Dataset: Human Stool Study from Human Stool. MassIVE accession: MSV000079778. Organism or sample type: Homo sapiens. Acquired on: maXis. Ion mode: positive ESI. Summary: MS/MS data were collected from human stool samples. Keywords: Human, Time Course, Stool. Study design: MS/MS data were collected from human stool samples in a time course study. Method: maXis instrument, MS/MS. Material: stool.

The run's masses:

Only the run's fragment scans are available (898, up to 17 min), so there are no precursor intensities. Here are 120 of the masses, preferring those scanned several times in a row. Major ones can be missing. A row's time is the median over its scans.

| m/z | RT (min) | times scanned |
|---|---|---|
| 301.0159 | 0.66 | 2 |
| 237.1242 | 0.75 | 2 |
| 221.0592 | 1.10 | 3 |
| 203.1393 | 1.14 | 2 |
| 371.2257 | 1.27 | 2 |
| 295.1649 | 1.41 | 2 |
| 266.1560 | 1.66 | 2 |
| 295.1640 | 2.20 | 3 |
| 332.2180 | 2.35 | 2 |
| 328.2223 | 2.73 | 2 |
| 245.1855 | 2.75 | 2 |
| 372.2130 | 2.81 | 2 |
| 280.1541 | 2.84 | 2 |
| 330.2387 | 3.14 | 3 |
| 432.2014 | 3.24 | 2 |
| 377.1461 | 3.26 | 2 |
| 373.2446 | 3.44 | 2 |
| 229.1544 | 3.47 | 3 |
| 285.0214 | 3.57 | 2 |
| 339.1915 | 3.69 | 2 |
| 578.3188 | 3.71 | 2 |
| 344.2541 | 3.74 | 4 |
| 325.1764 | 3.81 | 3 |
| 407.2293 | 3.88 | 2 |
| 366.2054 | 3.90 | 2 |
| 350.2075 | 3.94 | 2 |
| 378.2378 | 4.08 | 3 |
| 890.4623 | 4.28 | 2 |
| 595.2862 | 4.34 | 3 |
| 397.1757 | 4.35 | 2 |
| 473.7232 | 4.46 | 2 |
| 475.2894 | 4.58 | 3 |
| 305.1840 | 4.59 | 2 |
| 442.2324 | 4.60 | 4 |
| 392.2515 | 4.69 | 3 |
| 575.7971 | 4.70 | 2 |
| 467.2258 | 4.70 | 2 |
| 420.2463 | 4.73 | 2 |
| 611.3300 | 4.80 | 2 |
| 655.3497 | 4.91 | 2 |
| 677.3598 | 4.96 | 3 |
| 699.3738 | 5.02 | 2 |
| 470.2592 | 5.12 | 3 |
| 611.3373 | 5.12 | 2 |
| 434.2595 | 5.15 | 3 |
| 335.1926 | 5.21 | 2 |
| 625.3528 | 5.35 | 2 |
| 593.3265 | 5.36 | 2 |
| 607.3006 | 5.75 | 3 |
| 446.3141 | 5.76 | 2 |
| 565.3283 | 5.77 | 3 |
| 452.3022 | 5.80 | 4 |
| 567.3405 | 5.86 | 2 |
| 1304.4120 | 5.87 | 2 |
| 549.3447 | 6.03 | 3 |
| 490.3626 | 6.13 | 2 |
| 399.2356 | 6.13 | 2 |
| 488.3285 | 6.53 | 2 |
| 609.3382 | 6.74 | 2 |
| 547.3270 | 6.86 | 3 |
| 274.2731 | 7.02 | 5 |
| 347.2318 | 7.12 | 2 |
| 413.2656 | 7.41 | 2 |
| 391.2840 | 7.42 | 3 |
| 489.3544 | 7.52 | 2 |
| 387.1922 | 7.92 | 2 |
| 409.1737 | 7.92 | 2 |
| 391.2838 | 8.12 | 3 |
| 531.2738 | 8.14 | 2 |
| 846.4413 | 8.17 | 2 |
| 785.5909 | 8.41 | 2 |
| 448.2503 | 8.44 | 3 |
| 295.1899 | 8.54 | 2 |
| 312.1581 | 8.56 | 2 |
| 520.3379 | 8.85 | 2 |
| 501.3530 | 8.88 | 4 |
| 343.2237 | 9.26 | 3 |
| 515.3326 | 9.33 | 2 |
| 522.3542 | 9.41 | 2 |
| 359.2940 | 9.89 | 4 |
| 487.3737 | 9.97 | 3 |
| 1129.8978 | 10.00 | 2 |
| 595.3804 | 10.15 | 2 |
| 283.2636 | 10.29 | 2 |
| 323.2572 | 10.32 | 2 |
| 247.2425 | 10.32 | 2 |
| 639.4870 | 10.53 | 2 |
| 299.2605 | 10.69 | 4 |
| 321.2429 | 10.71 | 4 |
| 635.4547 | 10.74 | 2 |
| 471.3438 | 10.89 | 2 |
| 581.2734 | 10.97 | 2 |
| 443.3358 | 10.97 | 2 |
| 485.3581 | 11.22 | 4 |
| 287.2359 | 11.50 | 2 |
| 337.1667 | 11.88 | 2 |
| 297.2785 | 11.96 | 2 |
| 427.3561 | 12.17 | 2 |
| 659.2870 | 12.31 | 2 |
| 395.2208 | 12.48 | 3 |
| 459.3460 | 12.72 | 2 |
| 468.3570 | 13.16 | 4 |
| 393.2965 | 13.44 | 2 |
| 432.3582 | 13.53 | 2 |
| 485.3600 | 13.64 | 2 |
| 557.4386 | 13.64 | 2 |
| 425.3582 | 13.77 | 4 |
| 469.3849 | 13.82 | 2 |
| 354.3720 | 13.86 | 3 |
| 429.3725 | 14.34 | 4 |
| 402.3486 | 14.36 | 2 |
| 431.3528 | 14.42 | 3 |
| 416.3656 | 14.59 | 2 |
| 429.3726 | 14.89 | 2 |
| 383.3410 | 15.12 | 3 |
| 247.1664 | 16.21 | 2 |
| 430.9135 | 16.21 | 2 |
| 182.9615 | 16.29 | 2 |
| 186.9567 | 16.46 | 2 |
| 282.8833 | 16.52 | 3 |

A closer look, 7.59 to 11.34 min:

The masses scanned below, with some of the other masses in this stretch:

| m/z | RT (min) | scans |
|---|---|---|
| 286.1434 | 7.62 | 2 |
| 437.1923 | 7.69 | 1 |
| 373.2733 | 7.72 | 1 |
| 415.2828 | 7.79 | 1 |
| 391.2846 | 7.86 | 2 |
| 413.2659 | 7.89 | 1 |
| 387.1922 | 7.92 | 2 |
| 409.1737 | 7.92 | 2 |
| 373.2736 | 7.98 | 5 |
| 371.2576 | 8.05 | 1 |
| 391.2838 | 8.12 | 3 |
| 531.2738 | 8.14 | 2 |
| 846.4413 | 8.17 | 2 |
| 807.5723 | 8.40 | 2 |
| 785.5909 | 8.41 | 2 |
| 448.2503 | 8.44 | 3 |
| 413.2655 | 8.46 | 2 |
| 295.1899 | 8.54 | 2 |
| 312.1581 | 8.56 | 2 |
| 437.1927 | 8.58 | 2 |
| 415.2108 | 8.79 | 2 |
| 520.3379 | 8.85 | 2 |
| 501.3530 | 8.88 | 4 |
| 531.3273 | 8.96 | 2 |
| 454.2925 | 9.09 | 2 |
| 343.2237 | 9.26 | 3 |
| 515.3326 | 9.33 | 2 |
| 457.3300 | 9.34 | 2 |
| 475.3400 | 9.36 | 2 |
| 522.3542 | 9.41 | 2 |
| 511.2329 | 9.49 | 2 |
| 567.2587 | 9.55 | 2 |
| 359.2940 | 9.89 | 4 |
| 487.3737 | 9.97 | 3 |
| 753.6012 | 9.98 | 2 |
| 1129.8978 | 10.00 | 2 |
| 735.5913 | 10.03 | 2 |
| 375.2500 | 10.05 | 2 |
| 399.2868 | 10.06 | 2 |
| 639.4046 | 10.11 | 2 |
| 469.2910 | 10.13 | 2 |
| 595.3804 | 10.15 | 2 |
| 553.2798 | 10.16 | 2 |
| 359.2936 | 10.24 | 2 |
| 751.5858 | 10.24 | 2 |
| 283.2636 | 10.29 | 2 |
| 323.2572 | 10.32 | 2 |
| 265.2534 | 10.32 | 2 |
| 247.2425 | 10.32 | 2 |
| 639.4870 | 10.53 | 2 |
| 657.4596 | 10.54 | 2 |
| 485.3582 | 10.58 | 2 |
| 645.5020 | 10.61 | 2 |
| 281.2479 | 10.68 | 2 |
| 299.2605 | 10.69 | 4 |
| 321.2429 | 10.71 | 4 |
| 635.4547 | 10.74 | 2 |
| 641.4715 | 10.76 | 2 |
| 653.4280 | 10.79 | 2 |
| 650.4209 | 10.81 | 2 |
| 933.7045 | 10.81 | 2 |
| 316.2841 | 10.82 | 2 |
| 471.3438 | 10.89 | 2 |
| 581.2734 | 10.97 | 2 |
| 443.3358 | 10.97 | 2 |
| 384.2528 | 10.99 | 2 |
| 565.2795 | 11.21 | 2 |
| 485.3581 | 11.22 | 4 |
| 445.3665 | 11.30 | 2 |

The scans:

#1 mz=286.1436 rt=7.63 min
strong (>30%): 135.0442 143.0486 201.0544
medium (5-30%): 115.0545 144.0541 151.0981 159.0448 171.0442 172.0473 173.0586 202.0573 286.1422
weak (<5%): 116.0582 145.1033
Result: Peaks explained: 201.0544 C12H9O3+, 135.0442 C8H7O2+. C17H19NO3, [M+H]+: Piperine or an isomer (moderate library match). O=C(C=CC=Cc1ccc2c(c1)OCO2)N1CCCCC1. Belongs to Alkaloids and derivatives.

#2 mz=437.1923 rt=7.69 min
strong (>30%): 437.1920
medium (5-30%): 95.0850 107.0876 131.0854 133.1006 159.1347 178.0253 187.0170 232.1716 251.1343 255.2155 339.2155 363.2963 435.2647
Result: Tentative composition C24H30NaO6+. This scan alone may not settle the call.

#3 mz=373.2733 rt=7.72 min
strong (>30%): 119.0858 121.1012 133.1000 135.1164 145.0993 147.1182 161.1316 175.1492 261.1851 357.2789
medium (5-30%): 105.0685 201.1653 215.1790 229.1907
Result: Composition C24H37O3+; not identified further. (p = 1.00) Likely class: Steroids and steroid derivatives.

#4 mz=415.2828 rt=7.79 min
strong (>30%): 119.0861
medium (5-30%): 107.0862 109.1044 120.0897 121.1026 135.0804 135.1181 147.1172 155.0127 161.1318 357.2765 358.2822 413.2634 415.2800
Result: Likely formula C24H40O4 ([M+Na]+, ion C24H40NaO4+). (p = 0.93). Likely class: Steroids and steroid derivatives. This scan alone may not settle the call.
Candidates for C24H40O4 [M+Na]+, with the chance of each:
- Deoxycholic acid, CC(CCC(=O)O)C1CCC2C3CCC4CC(O)CCC4(C)C3CC(O)C12C: 18%
- 1beta,3alpha-Dihydroxy-5beta-cholan-24-oic Acid, CC(CCC(=O)O)C1CCC2C3CCC4CC(O)CC(O)C4(C)C3CCC12C: 9%
- CC(CCC(=O)O)C1CCC2C3CCC4CC(O)CCC4(C)C3C(O)CC12C: 8%
- Hyodeoxycholic acid, CC(CCC(=O)O)C1CCC2C3CC(O)C4CC(O)CCC4(C)C3CCC12C: 6%
- Avideoxycholic acid, CC(CCC(=O)O)C1C(O)CC2C3CCC4CC(O)CCC4(C)C3CCC21C: 6%
- something else: 53%

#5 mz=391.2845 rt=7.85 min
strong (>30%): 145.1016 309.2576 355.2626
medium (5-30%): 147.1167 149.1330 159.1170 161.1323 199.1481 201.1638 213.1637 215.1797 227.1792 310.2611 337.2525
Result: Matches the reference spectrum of 12-Ketolithocholic acid. Formula C24H38O4, ion [M+H]+, structure CC(CCC(=O)O)C1CCC2C3CCC4CC(O)CCC4(C)C3CC(=O)C12C. Class: Steroids and steroid derivatives.

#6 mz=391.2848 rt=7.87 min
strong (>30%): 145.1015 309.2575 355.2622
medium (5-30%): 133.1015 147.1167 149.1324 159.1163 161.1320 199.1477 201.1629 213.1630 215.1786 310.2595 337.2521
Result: Assigned ions: 309.2575 C23H33+, 145.1015 C11H13+. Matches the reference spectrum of 12-Ketolithocholic acid. Formula C24H38O4, ion [M+H]+, structure CC(CCC(=O)O)C1CCC2C3CCC4CC(O)CCC4(C)C3CC(=O)C12C. (Steroids and steroid derivatives)

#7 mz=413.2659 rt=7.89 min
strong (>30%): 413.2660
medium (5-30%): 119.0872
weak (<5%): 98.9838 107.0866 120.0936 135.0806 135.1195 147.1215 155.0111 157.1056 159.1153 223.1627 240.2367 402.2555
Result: Comes out with scan 5, and together they fit one molecule, C24H38O4, as [M+H]+ there and [M+Na]+ here. So this ion is probably C24H38NaO4+.
Candidates for C24H38O4 [M+Na]+, with the chance of each:
- Apocholic acid, CC(CCC(=O)O)C1CCC2=C3CCC4CC(O)CCC4(C)C3CC(O)C21C: 12%
- something else: 88%

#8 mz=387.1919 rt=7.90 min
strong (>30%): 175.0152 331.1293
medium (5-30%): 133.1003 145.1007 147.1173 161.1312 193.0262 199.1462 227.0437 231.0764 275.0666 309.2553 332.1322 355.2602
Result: Losses from the precursor: C4H8 to 331.1293. Fragment formulas: 331.1293 C15H24O6P+, 275.0666 C11H16O6P+, 175.0152 C6H8O4P+. Tentative composition C19H32O6P+. (p = 0.66).
Candidates for C19H31O6P [M+H]+, with the chance of each:
- CC(C)(C)c1ccc(OP2(=O)OCC(CO)(CO)CO2)c(C(C)(C)C)c1 (in silico): 18%
- something else: 82%

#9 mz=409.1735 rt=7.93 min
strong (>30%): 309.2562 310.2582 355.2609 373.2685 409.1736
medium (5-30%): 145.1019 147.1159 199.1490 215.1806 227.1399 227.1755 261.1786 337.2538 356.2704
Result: Tentative composition C21H26N2NaO5+. Another ion of the same compound would help confirm this.

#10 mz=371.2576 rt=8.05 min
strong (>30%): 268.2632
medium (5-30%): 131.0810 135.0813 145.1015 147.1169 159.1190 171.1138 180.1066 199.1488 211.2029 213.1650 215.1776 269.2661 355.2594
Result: Fragments: 147.1169 C11H15+, 145.1015 C11H13+, 135.0813 C9H11O+. Tentative composition C24H35O3+. Much of the strong signal is not assigned to this ion.

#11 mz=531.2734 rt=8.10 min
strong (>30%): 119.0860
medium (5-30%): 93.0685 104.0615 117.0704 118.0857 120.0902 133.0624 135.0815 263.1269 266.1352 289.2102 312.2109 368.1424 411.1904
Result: Low-mass fragments fit 119.0860 C9H11+, 118.0857 C5H12NO2+, 117.0704 C9H9+. Formula: undetermined. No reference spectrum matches.

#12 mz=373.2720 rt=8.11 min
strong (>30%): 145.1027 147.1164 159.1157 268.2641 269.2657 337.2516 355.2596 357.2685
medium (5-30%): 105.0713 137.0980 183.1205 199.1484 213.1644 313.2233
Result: Losses from the precursor: 2 H2O to 337.2516. Assigned product ions: 337.2516 C24H33O+, 159.1157 C12H15+. Composition C24H37O3+; not identified further.

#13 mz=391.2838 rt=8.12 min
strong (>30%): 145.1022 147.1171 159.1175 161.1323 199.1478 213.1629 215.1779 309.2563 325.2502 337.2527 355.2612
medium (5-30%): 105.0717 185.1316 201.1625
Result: Formula C24H38O4, ion [M+H]+. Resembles 12-Ketolithocholic acid (CC(CCC(=O)O)C1CCC2C3CCC4CC(O)CCC4(C)C3CC(=O)C12C) but not peak for peak; possibly an isomer. Ambiguous: CC(C=CC(=O)O)C1CCC2C3CCC4CC(O)CCC4(C)C3CC(O)C12C fits too. (Lipids and lipid-like molecules / Steroids and steroid derivatives)

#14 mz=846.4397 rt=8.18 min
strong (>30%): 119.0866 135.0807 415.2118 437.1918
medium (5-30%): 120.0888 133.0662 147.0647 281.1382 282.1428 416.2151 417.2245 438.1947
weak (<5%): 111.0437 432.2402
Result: Tentative composition C48H64NO12+. Another ion of the same compound would help confirm this. (p = 0.70)

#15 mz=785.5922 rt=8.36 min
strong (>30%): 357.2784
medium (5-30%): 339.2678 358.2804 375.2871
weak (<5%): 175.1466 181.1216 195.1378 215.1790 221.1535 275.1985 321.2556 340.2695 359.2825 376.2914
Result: Assigned product ions: 375.2871 C24H39O3+, 357.2784 C24H37O2+, 339.2678 C24H35O+. Composition C48H81O8+; not identified further. (p = 1.00) Likely class: Steroids and steroid derivatives.

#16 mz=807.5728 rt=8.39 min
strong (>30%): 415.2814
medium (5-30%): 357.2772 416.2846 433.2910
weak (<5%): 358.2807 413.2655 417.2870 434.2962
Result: Composition C48H80NaO8+; not identified further. (p = 0.97) Likely class: Steroids and steroid derivatives.

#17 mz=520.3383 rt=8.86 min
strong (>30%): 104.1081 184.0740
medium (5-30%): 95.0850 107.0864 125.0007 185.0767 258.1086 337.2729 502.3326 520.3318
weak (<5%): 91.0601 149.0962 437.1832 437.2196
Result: LPC 18:2, C26H50NO7P, [M+H]+; lysophosphatidylcholine by its class-specific fragments.

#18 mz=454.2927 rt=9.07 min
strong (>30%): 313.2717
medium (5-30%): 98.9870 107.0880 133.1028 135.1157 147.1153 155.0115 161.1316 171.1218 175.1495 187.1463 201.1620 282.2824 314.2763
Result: lysophosphatidylethanolamine; LPE 16:0; C21H44NO7P; [M+H]+. The spectrum gives chain length, not branching or attachment site.

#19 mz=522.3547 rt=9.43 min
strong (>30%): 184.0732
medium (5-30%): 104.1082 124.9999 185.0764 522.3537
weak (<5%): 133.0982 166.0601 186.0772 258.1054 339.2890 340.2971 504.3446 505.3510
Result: LPC 18:1, C26H52NO7P, [M+H]+; lysophosphatidylcholine by its class-specific fragments.

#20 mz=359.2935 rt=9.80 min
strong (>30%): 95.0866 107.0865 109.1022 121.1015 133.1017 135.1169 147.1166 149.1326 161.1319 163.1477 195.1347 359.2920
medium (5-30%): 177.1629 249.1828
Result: Fragment formulas: 149.1326 C11H17+, 135.1169 C10H15+, 121.1015 C9H13+, 107.0865 C8H11+. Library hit: Lithocholic acid; C24H40O3; [M+H-H2O]+; CC(CCC(=O)O)C1CCC2C3CCC4CC(O)CCC4(C)C3CCC12C. Class: Lipids and lipid-like molecules / Steroids and steroid derivatives.

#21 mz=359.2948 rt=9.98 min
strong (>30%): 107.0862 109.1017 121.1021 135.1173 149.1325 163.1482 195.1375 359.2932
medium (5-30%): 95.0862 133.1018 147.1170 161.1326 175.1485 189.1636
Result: Composition C24H39O2+; not identified further. (p = 1.00) Likely class: Steroids and steroid derivatives.

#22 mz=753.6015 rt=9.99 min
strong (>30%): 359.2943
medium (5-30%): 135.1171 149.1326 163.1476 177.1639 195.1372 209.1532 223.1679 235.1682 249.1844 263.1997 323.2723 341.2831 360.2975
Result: Composition C48H81O6+; not identified further. (p = 1.00) Likely class: Steroids and steroid derivatives.

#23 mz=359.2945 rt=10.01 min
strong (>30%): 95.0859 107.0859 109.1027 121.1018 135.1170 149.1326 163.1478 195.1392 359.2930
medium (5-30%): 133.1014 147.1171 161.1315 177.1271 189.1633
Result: Assigned ions: 149.1326 C11H17+, 135.1170 C10H15+, 121.1018 C9H13+. Composition C24H39O2+; not identified further. (p = 1.00) Likely class: Steroids and steroid derivatives. May be an in-source fragment.

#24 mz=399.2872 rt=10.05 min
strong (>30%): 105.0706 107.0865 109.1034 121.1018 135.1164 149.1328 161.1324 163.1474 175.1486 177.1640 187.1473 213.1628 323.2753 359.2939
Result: Lithocholic acid, C24H40O3, [M+Na]+, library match (level 2). SMILES CC(CCC(=O)O)C1CCC2C3CCC4CC(O)CCC4(C)C3CCC12C. Class: Steroids and steroid derivatives.

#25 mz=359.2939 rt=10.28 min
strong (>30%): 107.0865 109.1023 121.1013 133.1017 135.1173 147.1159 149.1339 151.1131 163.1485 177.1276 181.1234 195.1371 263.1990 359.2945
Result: Composition C24H39O2+; not identified further. (p = 1.00) Likely class: Steroids and steroid derivatives.

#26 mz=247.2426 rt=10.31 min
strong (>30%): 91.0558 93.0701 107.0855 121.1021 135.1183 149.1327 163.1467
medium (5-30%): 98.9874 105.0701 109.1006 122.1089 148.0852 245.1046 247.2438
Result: Composition C18H31+; not identified further. (p = 1.00)

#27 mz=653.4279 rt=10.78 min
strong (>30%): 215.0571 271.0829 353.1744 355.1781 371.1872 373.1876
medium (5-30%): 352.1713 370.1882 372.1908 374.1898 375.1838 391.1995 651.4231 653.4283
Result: Tentative formulas, best first: C35H62N2O7P+, score 0.09. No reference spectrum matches.

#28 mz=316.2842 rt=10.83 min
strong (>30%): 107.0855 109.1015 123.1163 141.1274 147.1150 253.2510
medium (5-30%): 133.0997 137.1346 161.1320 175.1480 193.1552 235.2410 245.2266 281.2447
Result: Fragment formulas: 141.1274 C9H17O+, 123.1163 C9H15+. Likely formula C18H34O3 ([M+NH4]+, ion C18H38NO3+). (p = 0.96). Likely class: Fatty Acyls.
Candidates for C18H34O3 [M+NH4]+, with the chance of each:
- 10-Oxooctadecanoic acid, CCCCCCCCC(=O)CCCCCCCCC(=O)O: 48%
- 9-Oxooctadecanoic acid, CCCCCCCCCC(=O)CCCCCCCC(=O)O: 3%
- something else: 49%

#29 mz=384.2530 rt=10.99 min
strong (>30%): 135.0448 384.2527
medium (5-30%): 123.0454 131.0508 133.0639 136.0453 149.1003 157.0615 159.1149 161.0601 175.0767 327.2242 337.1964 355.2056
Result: Composition C24H34NO3+; not identified further. (p = 0.98) Likely class: Benzodioxoles.

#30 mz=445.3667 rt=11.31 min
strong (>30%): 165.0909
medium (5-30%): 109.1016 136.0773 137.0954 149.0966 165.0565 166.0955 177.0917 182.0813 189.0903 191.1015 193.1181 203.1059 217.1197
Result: Composition C29H49O3+; not identified further. (p = 0.99). Likely class: Prenol lipids.
Candidates for C29H48O3 [M+H]+, with the chance of each:
- Cc1c(C)c2c(c(C)c1O)CC(=O)C(C)(CCCC(C)CCCC(C)CCCC(C)C)O2: 21%
- Cc1c(C)c2c(c(C)c1O)CCC(C=O)(CCCC(C)CCCC(C)CCCC(C)C)O2 (in silico): 3%
- something else: 76%

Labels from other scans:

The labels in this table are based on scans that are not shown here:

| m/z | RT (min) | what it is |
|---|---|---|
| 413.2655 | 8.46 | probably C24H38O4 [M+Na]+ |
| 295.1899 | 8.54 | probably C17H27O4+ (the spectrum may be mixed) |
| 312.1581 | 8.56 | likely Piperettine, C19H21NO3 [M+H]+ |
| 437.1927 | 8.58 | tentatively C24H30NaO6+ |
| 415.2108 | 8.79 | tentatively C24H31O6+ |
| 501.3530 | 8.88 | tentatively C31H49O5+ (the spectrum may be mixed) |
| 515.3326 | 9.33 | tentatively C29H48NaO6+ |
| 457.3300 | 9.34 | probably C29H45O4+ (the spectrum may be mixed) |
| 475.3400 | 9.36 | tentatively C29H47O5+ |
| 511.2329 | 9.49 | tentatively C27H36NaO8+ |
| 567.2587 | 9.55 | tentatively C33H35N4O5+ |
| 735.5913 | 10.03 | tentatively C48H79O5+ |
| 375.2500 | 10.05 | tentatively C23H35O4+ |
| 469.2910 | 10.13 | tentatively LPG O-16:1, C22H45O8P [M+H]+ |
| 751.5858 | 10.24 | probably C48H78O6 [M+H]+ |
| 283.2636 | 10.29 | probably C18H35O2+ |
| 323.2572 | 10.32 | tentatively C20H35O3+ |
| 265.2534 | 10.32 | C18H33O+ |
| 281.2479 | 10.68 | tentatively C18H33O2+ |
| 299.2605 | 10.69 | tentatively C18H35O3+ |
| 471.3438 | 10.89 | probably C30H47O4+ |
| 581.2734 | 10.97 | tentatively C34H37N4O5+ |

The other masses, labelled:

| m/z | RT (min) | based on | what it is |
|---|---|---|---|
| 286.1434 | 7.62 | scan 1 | tentatively Piperine or an isomer, C17H19NO3 [M+H]+ |
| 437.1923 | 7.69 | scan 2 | tentatively C24H30NaO6+ |
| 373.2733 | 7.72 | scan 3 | C24H37O3+ |
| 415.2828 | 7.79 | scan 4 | probably C24H40O4 [M+Na]+ |
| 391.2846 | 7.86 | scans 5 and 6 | putatively 12-Ketolithocholic acid, C24H38O4 [M+H]+ |
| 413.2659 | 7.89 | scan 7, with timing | probably [M+Na]+ of the molecule that gives 391.2846 (putatively 12-Ketolithocholic acid) |
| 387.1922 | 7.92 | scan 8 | tentatively C19H32O6P+ |
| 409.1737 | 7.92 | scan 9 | tentatively C21H26N2NaO5+ |
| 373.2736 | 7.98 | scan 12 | probably C24H37O3+ |
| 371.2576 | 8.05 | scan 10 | tentatively C24H35O3+ (the spectrum may be mixed) |
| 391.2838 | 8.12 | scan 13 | tentatively 12-Ketolithocholic acid or an isomer, C24H38O4 [M+H]+ |
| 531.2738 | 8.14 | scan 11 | unassigned |
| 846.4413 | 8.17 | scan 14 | tentatively C48H64NO12+ |
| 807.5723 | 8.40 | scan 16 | C48H80NaO8+ |
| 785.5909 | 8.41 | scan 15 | C48H81O8+ |
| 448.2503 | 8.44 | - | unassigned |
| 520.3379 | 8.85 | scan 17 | LPC 18:2, C26H50NO7P [M+H]+ |
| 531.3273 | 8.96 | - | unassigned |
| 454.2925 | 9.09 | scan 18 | LPE 16:0, C21H44NO7P [M+H]+ |
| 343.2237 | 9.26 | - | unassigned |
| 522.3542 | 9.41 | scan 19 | LPC 18:1, C26H52NO7P [M+H]+ |
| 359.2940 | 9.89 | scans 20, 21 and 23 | putatively Lithocholic acid, C24H40O3 [M+H-H2O]+ |
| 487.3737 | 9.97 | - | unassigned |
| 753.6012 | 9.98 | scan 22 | C48H81O6+ |
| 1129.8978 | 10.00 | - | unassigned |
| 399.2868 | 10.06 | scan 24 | putatively Lithocholic acid, C24H40O3 [M+Na]+ |
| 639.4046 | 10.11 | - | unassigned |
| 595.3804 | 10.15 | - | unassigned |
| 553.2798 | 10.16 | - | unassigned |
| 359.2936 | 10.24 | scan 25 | C24H39O2+ |
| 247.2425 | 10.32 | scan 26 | C18H31+ |
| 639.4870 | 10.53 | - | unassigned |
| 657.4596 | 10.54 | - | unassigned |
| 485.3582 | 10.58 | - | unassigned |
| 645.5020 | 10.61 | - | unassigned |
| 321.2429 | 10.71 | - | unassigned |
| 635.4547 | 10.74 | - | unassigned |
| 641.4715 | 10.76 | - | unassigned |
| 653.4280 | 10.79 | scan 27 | unassigned |
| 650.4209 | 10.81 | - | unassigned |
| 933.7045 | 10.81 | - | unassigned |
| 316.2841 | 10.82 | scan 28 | probably C18H34O3 [M+NH4]+ |
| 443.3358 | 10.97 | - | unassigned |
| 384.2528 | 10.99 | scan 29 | C24H34NO3+ |
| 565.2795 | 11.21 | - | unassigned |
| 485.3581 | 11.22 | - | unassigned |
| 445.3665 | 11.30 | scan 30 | C29H49O3+ |

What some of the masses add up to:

- At 7.86 min, 2 masses probably come from one molecule, putatively 12-Ketolithocholic acid (C24H38O4): 391.2846 [M+H]+ and 413.2659 [M+Na]+.